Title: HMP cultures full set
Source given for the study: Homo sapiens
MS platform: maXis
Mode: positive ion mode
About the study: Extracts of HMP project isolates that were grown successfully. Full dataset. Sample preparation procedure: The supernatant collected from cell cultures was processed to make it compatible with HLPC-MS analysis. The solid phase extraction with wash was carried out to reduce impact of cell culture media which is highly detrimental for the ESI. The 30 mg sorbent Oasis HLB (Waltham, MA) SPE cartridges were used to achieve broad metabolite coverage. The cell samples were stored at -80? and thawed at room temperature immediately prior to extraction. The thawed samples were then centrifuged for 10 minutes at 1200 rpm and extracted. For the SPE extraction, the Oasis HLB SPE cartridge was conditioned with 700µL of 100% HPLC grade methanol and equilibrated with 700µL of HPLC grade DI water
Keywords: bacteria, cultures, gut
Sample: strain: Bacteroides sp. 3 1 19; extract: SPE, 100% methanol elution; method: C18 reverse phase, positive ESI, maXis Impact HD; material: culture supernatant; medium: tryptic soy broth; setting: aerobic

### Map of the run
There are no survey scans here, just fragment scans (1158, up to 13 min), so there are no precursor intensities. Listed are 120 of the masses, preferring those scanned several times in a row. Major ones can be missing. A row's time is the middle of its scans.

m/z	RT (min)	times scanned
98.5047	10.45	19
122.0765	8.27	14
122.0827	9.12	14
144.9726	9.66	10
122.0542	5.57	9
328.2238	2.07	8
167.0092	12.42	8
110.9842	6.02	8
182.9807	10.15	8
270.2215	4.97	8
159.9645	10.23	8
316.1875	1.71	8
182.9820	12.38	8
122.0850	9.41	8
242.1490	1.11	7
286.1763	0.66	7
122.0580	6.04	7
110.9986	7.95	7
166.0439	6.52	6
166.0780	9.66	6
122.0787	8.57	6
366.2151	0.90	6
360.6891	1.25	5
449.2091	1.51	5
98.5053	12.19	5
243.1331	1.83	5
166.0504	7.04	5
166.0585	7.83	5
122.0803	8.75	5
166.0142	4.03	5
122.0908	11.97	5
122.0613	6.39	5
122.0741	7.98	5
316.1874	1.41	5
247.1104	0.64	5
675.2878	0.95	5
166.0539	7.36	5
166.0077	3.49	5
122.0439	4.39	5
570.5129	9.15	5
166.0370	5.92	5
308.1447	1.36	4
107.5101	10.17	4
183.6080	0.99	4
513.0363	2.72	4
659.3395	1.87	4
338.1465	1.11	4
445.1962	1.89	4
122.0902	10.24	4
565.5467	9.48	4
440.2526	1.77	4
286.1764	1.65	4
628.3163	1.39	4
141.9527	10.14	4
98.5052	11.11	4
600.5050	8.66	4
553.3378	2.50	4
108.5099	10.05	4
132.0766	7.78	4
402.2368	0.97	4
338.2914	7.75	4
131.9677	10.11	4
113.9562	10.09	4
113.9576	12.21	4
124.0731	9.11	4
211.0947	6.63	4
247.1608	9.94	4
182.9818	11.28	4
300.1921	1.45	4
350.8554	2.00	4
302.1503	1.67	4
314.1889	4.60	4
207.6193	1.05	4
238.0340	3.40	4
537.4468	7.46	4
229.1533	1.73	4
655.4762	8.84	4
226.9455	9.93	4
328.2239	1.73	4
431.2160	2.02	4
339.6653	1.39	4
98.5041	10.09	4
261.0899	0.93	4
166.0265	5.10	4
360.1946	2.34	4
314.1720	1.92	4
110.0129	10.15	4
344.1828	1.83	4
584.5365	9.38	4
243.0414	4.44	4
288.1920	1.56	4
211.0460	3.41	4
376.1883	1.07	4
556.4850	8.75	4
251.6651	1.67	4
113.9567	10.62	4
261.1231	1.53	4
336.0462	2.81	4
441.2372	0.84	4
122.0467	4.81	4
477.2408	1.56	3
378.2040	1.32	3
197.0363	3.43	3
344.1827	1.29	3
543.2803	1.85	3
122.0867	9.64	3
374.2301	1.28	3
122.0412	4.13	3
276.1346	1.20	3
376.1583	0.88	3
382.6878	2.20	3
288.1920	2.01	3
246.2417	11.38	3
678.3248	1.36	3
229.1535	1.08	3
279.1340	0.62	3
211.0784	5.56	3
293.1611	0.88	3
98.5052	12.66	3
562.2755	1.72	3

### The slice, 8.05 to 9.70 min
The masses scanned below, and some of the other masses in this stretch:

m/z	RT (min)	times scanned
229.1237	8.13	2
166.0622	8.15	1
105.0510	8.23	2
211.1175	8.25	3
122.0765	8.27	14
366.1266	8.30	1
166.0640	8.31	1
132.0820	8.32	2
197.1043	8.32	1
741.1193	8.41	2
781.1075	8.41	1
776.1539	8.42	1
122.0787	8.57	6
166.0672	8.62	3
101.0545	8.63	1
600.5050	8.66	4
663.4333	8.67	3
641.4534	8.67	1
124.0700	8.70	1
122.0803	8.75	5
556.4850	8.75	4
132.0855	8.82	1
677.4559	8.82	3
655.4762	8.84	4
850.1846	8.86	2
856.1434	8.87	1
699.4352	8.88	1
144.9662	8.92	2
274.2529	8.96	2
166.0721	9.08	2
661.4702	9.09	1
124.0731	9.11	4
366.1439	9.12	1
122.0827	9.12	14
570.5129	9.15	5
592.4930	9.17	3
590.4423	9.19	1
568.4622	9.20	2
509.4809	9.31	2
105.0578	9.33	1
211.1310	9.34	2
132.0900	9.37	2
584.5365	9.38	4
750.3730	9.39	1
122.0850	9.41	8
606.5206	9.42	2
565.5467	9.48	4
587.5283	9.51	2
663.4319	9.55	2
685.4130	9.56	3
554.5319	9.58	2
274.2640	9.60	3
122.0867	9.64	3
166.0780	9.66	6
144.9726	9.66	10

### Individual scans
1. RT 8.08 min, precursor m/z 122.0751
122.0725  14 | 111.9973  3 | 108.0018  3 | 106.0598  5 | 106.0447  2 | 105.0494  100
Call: Ion formula probably C3H12N3S+. This scan alone may not settle the call.

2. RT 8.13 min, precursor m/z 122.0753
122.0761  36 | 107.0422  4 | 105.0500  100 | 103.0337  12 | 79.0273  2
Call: Ion formula probably C3H12N3S+. This scan alone may not settle the call.

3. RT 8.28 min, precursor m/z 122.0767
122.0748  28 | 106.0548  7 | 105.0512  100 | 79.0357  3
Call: Ion formula probably C5H10F2N+. This scan alone may not settle the call. (p = 0.63).
Peaks: 105.0512 = C5H7F2+

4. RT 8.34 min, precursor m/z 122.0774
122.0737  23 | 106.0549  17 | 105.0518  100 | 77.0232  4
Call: Ion formula probably C5H10F2N+. (p = 0.52).
Peaks: 105.0518 = C5H7F2+

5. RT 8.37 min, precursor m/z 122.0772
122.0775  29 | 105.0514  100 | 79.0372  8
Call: Ion formula probably C5H10F2N+. This scan alone may not settle the call. (p = 0.67).
Peaks: 122.0775 = precursor; 105.0514 = C5H7F2+

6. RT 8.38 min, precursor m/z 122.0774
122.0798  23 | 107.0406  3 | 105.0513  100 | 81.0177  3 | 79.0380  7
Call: Ion formula probably C5H10F2N+. (p = 0.71).
Peaks: 105.0513 = C5H7F2+

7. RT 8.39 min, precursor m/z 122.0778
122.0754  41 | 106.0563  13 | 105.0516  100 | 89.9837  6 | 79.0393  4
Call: Ion formula probably C5H10F2N+. This scan alone may not settle the call. (p = 0.70).
Peaks: 105.0516 = C5H7F2+

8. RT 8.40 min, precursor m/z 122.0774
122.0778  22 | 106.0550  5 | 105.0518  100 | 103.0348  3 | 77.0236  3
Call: Ion formula probably C5H10F2N+. This scan alone may not settle the call. (p = 0.68).
Peaks: 122.0778 = precursor; 105.0518 = C5H7F2+

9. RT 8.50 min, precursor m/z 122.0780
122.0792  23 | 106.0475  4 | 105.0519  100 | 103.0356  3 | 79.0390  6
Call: Ion formula probably C5H10F2N+. This scan alone may not settle the call. (p = 0.64).
Peaks: 105.0519 = C5H7F2+

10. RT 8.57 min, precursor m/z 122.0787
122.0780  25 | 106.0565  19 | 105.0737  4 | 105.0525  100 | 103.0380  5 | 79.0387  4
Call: Losses from the precursor: NH3 to 105.0525.

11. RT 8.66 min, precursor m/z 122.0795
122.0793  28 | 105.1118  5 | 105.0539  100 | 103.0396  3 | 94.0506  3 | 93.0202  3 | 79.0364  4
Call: Ion formula probably C4H12NO3+. (p = 0.89).
Peaks: 105.0539 = C4H9O3+

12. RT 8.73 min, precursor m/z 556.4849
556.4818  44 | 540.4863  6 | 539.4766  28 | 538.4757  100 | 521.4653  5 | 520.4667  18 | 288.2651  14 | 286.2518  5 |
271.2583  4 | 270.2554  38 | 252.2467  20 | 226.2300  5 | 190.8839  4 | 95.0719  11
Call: Losses from the precursor: H2O to 538.4757. Formula candidates: C33H67NO3P+, score 0.11; C35H62N3O2+, score 0.08.

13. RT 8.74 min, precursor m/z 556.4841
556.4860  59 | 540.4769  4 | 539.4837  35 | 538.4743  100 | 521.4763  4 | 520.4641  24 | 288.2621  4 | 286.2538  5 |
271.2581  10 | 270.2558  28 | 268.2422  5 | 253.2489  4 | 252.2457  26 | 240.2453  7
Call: Losses from the precursor: H2O to 538.4743, 2 H2O to 520.4641. Formula candidates: C33H67NO3P+, score 0.11.

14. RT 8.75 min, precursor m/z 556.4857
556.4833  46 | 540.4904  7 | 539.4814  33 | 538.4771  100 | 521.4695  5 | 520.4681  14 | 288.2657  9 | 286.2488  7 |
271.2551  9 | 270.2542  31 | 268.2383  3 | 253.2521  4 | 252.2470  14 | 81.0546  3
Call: Formula candidates: C33H67NO3P+, score 0.10.

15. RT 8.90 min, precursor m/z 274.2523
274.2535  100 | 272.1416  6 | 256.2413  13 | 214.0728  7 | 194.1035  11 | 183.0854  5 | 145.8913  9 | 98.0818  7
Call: Ion formula probably C19H32N+. This scan alone may not settle the call.

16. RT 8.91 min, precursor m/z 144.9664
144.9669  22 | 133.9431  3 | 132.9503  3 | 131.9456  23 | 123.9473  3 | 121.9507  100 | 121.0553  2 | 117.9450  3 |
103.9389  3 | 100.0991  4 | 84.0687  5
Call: Reads as inorganic or metal-containing ion. (p = 0.80)

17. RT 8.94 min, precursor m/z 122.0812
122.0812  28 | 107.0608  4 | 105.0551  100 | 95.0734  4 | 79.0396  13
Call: Ion formula probably C4H12NO3+. (p = 0.89).
Peaks: 122.0812 = precursor; 105.0551 = C4H9O3+; 79.0396 = C2H7O3+

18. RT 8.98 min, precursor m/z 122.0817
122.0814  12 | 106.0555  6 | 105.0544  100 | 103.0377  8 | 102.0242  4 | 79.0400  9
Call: Ion formula probably C4H12NO3+. This scan alone may not settle the call. (p = 0.87).
Peaks: 122.0814 = precursor; 105.0544 = C4H9O3+

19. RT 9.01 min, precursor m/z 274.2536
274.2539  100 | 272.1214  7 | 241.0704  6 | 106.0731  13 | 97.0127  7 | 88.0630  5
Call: Ion formula probably C19H32N+.

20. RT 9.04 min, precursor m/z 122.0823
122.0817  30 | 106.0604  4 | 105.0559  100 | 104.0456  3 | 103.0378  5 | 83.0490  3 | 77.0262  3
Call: Losses from the precursor: NH3 to 105.0559.

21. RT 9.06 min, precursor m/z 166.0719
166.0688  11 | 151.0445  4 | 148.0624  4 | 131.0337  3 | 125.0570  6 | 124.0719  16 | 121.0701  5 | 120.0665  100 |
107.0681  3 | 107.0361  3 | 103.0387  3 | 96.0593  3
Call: Ion formula probably C5H12NO5+. This scan alone may not settle the call.

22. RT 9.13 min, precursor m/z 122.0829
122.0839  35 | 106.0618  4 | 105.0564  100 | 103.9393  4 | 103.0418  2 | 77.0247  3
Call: Ion formula probably C3H13N3P+. (p = 0.54).
Peaks: 122.0839 = precursor; 105.0564 = C3H10N2P+

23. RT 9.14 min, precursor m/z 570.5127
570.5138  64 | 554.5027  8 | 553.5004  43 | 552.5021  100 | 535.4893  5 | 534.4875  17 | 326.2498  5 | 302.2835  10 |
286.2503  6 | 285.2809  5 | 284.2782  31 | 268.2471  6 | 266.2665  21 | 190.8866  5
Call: Losses from the precursor: H2O to 552.5021, 2 H2O to 534.4875.

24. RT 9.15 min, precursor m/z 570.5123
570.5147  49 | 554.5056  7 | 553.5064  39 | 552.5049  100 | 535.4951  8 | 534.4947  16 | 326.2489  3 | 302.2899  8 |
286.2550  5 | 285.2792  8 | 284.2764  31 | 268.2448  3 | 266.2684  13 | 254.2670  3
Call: Ion formula probably C34H68NO5+. The call may need more than this one scan.

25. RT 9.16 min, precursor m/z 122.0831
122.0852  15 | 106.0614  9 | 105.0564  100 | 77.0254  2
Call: Ion formula probably C3H13N3P+. (p = 0.54).
Peaks: 122.0852 = precursor; 105.0564 = C3H10N2P+

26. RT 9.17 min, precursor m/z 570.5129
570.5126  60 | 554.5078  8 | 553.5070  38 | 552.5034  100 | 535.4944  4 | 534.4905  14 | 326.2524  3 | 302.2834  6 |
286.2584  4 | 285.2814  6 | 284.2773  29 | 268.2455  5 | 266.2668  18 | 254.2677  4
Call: Losses from the precursor: H2O to 552.5034, 2 H2O to 534.4905.

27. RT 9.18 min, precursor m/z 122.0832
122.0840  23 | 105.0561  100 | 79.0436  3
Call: Ion formula probably C3H13N3P+. (p = 0.66).
Peaks: 122.0840 = precursor; 105.0561 = C3H10N2P+

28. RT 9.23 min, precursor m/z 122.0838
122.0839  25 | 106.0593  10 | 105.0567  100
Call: Ion formula probably C3H13N3P+. (p = 0.54).
Peaks: 122.0839 = precursor; 105.0567 = C3H10N2P+

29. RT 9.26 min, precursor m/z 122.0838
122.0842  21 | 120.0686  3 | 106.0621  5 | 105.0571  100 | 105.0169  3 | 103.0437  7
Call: Ion formula probably C3H13N3P+. (p = 0.54).
Peaks: 122.0842 = precursor; 105.0571 = C3H10N2P+

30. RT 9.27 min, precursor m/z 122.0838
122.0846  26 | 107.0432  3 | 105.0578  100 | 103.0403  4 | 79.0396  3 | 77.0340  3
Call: Ion formula probably C3H13N3P+. (p = 0.54).
Peaks: 122.0846 = precursor; 105.0578 = C3H10N2P+

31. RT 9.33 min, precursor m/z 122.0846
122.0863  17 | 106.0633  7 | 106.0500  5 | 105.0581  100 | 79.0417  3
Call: Ion formula probably C3H13N3P+. (p = 0.54).
Peaks: 105.0581 = C3H10N2P+

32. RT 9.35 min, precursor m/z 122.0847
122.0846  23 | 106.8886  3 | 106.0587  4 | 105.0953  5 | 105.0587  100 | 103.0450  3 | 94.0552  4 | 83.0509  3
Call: Ion formula probably C3H13N3P+. This scan alone may not settle the call.

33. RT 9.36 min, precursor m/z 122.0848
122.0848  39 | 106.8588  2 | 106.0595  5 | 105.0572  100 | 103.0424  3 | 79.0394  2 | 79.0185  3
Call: Ion formula probably C3H13N3P+. (p = 0.54).
Peaks: 122.0848 = precursor; 105.0572 = C3H10N2P+

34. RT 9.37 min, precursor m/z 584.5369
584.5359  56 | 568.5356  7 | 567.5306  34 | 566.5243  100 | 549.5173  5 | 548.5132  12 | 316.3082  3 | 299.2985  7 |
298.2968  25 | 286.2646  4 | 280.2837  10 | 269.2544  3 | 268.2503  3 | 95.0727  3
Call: Losses from the precursor: H2O to 566.5243, 2 H2O to 548.5132.

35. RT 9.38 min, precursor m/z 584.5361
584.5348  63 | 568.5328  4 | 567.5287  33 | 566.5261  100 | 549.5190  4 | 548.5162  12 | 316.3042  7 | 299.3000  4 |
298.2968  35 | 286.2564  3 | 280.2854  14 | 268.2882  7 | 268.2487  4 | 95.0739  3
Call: Losses from the precursor: H2O to 566.5261, 2 H2O to 548.5162. Formula candidates: C34H70N3O4+, score 0.14.

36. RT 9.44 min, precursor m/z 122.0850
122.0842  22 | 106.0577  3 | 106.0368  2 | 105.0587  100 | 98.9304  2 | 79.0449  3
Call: Ion formula probably C3H13N3P+. This scan alone may not settle the call.

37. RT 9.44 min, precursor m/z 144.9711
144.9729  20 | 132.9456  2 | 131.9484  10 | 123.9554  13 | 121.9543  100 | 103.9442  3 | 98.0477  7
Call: Reads as inorganic or metal-containing ion. (p = 0.80)

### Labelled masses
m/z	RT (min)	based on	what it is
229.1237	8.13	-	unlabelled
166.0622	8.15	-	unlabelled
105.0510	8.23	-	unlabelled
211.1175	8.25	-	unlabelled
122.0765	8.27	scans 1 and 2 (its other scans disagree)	tentatively C3H12N3S+
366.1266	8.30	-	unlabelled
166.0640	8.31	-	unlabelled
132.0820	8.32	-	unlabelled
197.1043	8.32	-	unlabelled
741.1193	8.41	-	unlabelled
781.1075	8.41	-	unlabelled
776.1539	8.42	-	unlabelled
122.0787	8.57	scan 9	tentatively C5H10F2N+
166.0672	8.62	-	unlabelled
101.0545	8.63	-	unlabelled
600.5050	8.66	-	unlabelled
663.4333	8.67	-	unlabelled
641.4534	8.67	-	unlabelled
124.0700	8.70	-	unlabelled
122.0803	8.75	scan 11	tentatively C4H12NO3+
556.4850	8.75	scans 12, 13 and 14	unlabelled
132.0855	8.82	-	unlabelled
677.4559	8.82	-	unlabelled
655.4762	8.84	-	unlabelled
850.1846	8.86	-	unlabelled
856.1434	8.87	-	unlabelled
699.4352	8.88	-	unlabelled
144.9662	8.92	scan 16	probably an inorganic or metal-containing ion
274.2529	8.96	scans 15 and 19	tentatively C19H32N+
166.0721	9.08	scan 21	tentatively C5H12NO5+
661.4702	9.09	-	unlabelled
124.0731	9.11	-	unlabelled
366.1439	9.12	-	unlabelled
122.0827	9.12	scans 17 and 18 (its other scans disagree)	tentatively C4H12NO3+
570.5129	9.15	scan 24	tentatively C34H68NO5+
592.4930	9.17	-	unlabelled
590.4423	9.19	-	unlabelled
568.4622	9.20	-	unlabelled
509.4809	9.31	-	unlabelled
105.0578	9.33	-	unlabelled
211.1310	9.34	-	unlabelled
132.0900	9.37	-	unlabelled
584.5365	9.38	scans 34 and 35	unlabelled
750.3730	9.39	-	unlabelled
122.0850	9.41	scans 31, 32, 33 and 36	tentatively C3H13N3P+
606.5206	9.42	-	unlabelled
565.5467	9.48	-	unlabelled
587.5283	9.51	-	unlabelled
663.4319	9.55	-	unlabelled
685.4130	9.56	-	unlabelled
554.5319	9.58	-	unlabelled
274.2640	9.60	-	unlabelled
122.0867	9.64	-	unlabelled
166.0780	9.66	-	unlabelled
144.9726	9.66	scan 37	probably an inorganic or metal-containing ion